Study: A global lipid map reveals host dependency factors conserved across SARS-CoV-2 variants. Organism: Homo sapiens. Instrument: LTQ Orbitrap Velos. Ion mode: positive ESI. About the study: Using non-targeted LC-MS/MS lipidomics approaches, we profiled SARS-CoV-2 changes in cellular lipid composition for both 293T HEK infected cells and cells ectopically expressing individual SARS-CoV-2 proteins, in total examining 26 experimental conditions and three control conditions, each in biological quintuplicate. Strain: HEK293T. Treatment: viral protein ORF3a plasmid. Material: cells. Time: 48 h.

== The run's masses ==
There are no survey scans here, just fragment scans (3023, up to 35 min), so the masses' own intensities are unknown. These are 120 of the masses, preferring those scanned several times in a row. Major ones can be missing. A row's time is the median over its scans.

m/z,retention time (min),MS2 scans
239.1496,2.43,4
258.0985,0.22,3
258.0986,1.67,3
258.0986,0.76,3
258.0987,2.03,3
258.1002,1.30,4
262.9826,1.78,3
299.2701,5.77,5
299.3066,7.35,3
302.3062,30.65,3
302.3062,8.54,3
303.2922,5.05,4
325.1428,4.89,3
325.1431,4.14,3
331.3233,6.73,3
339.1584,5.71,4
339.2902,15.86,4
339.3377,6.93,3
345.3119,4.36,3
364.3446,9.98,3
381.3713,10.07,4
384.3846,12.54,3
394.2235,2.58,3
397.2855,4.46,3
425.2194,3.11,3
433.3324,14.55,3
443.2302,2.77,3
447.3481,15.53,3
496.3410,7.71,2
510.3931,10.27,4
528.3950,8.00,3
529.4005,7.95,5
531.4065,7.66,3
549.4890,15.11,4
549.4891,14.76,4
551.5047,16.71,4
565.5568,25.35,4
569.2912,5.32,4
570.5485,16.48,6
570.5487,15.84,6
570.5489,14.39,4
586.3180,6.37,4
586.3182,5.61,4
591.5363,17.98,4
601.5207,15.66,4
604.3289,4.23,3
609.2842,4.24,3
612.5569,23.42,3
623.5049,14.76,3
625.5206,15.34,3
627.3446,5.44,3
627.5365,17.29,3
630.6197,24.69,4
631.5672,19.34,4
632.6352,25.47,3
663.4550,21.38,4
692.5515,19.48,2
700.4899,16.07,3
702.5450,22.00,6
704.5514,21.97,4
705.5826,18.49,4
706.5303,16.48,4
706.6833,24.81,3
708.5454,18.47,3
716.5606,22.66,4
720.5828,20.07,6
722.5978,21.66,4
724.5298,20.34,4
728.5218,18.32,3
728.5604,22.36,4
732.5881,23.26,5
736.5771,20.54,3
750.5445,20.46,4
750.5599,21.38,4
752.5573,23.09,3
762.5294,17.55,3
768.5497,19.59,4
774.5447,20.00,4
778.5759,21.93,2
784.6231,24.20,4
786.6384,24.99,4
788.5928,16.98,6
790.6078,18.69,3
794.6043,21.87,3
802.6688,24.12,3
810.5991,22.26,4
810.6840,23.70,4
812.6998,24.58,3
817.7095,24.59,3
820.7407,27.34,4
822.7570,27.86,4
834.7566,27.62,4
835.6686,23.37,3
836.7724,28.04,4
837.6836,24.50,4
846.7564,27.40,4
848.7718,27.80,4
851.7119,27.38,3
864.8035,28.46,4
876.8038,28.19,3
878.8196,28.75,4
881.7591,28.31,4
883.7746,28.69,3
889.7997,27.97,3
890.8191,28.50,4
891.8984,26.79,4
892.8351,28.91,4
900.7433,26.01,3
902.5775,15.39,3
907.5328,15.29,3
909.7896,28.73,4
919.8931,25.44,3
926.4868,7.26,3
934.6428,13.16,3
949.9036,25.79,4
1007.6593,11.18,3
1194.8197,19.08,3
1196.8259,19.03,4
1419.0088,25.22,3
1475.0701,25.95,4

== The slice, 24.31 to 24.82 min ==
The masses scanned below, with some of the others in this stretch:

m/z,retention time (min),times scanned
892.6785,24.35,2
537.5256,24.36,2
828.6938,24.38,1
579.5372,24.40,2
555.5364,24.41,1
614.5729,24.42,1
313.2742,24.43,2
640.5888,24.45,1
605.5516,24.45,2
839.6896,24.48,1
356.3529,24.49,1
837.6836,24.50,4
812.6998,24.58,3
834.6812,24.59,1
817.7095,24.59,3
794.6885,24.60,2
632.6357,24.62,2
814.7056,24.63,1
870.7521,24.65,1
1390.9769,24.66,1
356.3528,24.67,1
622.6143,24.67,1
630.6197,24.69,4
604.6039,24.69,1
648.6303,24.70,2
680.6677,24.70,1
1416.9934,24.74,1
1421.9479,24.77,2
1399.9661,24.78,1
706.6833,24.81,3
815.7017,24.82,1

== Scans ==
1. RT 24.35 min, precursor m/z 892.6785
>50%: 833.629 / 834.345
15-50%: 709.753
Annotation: C50H96NNaO8P+; most likely C50H96NO8P as [M+Na]+. No structure assigned. This scan alone may not settle the call.
Annotated peaks: 833.629 C47H89NNaO7P+•

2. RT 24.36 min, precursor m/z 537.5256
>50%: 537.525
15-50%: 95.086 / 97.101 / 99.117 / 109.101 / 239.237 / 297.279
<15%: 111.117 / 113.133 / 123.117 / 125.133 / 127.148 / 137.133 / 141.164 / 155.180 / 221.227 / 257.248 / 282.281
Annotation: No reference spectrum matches. Ranked ion formulas (unconfirmed): C35H69O3+, score 0.90. Top candidate: [M+H]+ of C35H68O3. Under C35H69O3+: peaks explained: 297.279 C19H37O2+, 257.248 C16H33O2+, 239.237 C16H31O+, 221.227 C16H29+, 155.180 C11H23+, 141.164 C10H21+, 137.133 C10H17+, 127.148 C9H19+, 125.133 C9H17+, 123.117 C9H15+, 113.133 C8H17+, 111.117 C8H15+, 109.101 C8H13+, 99.117 C7H15+, 97.101 C7H13+, 95.086 C7H11+.

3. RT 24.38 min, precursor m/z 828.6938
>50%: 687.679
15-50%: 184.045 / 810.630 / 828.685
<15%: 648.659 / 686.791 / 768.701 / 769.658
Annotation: Tentative composition C48H94NO9+. This scan alone may not settle the call.

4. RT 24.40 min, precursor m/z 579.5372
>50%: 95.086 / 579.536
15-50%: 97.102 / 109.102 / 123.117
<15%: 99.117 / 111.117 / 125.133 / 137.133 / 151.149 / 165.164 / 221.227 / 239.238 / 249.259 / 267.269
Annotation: Tentative composition C37H71O4+.
Annotated peaks: 579.536 precursor; 267.269 C18H35O+; 249.259 C18H33+; 239.238 C16H31O+; 221.227 C16H29+; 165.164 C12H21+; 151.149 C11H19+; 137.133 C10H17+; 125.133 C9H17+; 123.117 C9H15+; 111.117 C8H15+; 109.102 C8H13+; 99.117 C7H15+; 97.102 C7H13+; 95.086 C7H11+

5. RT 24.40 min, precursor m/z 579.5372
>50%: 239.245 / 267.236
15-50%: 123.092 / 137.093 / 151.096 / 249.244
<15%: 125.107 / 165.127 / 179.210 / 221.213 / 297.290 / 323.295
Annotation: Ion formula C37H71O4+; adduct and structure open. This scan alone may not settle the call. Much of the strong signal is not assigned to this ion.

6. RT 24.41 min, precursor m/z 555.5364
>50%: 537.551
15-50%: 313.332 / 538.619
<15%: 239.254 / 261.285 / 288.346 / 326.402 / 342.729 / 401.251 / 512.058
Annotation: Tentative composition C35H71O4+. This ion alone may not settle the call. Much of the strong signal is not assigned to this ion.

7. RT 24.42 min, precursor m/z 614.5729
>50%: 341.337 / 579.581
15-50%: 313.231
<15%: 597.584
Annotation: Tentative composition C37H76NO5+. This scan alone may not settle the call. Much of the strong signal is not assigned to this ion.

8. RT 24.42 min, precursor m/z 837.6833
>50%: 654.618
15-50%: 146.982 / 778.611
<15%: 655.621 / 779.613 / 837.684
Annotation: Likely the lipid SM 42:1;O2 (C47H95N2O6P, [M+Na]+).
Annotated peaks: 837.684 precursor; 778.611 C44H86NNaO6P+ loss of C3H9N; 654.618 C42H81NNaO2+ loss of C5H14NO4P; 146.982 C2H5NaO4P+

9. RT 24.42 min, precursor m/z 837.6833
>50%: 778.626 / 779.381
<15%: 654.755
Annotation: Likely the lipid SM 42:1;O2 (C47H95N2O6P, [M+Na]+). This scan alone may not settle the call.

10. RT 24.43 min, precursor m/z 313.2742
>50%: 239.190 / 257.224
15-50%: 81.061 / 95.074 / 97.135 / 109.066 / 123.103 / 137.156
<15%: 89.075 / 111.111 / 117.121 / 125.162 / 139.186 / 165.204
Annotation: Ion formula C19H37O3+; adduct and structure open. This scan alone may not settle the call. Much of the strong signal is not assigned to this ion.

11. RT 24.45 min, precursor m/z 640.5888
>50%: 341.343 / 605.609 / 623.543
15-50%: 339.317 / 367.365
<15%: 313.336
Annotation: Tentative composition C39H78NO5+. Much of the strong signal is not assigned to this ion.

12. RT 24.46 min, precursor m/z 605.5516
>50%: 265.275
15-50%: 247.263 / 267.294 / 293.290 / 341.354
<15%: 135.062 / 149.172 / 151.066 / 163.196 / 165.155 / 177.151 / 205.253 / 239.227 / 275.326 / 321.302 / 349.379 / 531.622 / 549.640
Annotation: Tentative composition C39H73O4+. This scan alone may not settle the call. Much of the strong signal is not assigned to this ion.

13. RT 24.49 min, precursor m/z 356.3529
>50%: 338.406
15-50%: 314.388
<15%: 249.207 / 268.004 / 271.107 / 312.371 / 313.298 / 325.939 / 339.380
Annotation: Ion formula C22H46NO2+; adduct and structure open. This scan alone may not settle the call. Much of the strong signal is not assigned to this ion.

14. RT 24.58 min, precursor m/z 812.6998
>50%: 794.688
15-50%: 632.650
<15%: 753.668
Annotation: C48H94NO8+; most likely C48H93NO8 as [M+H]+. No structure assigned. This scan alone may not settle the call.
Annotated peaks: 794.688 C48H92NO7+ loss of H2O

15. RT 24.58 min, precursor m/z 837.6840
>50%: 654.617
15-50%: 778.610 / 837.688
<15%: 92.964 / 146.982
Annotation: Likely the lipid SM 42:1;O2 (C47H95N2O6P, [M+Na]+).
Annotated peaks: 837.688 precursor; 778.610 C44H86NNaO6P+ loss of C3H9N; 654.617 C42H81NNaO2+ loss of C5H14NO4P; 146.982 C2H5NaO4P+

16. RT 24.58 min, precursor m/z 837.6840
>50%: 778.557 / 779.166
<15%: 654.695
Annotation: Ion formula C47H95N2NaO6P+; adduct and structure open. This scan alone may not settle the call. Much of the strong signal is not assigned to this ion.

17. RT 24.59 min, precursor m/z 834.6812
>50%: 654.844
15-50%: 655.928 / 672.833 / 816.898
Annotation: Comes out with scan 14, and the two masses fit one molecule, C48H93NO8, as [M+H]+ there and [M+Na]+ here. The ion is then C48H93NNaO8+.

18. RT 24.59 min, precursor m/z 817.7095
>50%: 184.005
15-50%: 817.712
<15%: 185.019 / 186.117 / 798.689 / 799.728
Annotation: Tentative composition C47H96N2O6P+. The selected precursor is its M+2 isotope peak.

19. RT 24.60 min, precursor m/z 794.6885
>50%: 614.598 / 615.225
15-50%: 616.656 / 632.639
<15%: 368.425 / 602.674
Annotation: Ion formula C48H92NO7+; adduct and structure open. This scan alone may not settle the call.

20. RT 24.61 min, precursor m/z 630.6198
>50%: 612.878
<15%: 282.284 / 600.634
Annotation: Ion formula C42H80NO2+; adduct and structure open. This scan alone may not settle the call. Much of the strong signal is not assigned to this ion.

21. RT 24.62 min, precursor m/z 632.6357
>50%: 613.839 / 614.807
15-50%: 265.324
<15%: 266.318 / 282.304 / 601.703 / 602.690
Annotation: Reads as inorganic or metal-containing ion.

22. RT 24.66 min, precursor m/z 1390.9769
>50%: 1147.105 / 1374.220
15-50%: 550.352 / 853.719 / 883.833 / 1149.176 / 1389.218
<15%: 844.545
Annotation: Tentative composition C75H142NO17P2+. This scan alone may not settle the call.

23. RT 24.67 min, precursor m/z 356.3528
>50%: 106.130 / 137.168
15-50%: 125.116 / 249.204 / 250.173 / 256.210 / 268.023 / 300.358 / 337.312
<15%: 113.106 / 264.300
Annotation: Tentative composition C22H46NO2+. Much of the strong signal is not assigned to this ion.

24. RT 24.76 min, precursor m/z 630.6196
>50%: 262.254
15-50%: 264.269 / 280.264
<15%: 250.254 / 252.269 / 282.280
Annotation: A weak lead: Cer 42:2;O2, C42H81NO3, [M+H-H2O]+.
Annotated peaks: 282.280 C18H36NO+; 280.264 C18H34NO+; 264.269 C18H34N+; 262.254 C18H32N+; 250.254 C17H32N+

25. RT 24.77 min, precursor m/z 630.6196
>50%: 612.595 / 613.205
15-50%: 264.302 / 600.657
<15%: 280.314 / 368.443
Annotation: Tentative composition C42H80NO2+. This scan alone may not settle the call. Much of the strong signal is not assigned to this ion.

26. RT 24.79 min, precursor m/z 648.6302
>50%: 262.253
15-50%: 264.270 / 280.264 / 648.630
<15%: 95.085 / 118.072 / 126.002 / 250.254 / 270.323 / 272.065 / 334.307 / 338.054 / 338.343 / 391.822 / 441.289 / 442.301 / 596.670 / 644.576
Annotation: Elutes with scan 24, and the two masses fit one molecule, C42H81NO3, as [M+H-H2O]+ there and [M+H]+ here. The ion is then C42H82NO3+.
Annotated peaks: 648.630 precursor; 280.264 C18H34NO+; 264.270 C18H34N+; 262.253 C18H32N+; 250.254 C17H32N+; 95.085 C7H11+

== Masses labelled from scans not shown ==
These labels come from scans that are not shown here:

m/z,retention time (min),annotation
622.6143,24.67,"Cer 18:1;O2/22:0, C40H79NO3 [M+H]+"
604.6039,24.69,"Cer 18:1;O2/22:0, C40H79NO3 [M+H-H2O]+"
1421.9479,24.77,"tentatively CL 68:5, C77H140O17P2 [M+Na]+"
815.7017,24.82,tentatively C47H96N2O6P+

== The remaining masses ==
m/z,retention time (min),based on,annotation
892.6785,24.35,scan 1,probably C50H96NO8P [M+Na]+
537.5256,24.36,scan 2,unknown
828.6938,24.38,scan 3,tentatively C48H94NO9+
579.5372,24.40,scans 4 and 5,tentatively C37H71O4+
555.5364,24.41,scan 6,tentatively C35H71O4+ (the spectrum may be mixed)
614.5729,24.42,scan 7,tentatively C37H76NO5+ (the spectrum may be mixed)
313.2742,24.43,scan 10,probably C19H37O3+ (the spectrum may be mixed)
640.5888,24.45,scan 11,tentatively C39H78NO5+ (the spectrum may be mixed)
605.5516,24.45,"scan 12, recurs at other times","tentatively C39H73O4+ (the spectrum may be mixed) (perhaps background, or a peak's tail)"
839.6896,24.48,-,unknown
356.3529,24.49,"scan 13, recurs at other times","probably C22H46NO2+ (the spectrum may be mixed) (perhaps background, or a peak's tail)"
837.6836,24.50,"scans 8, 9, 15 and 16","likely SM 42:1;O2, C47H95N2O6P [M+Na]+"
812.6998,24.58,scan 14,probably C48H93NO8 [M+H]+
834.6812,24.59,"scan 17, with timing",probably [M+Na]+ of the molecule that gives 812.6998 (C48H93NO8)
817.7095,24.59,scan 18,perhaps an isotope peak of C47H96N2O6P+
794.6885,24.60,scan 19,probably C48H92NO7+
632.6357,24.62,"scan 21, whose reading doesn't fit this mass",unknown
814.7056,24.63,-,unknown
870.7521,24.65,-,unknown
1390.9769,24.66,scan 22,tentatively C75H142NO17P2+
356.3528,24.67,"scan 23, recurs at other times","tentatively C22H46NO2+ (the spectrum may be mixed) (perhaps background, or a peak's tail)"
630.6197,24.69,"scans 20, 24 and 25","tentatively Cer 42:2;O2, C42H81NO3 [M+H-H2O]+"
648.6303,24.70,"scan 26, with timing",probably [M+H]+ of the molecule that gives 630.6197 (tentatively Cer 42:2;O2)
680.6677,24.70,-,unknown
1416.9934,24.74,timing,probably [M+NH4]+ of the molecule that gives 1421.9479 (tentatively CL 68:5)
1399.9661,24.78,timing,probably [M+H]+ of the molecule that gives 1421.9479 (tentatively CL 68:5)
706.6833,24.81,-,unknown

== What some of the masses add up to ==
- At 24.58 min, 2 masses probably come from one molecule, C48H93NO8: 812.6998 [M+H]+ and 834.6812 [M+Na]+.
- At 24.69 min, 2 masses probably come from one molecule, tentatively Cer 42:2;O2 (C42H81NO3): 630.6197 [M+H-H2O]+ and 648.6303 [M+H]+.
- At 24.77 min, 3 masses probably come from one molecule, tentatively CL 68:5 (C77H140O17P2): 1421.9479 [M+Na]+, 1399.9661 [M+H]+ and 1416.9934 [M+NH4]+.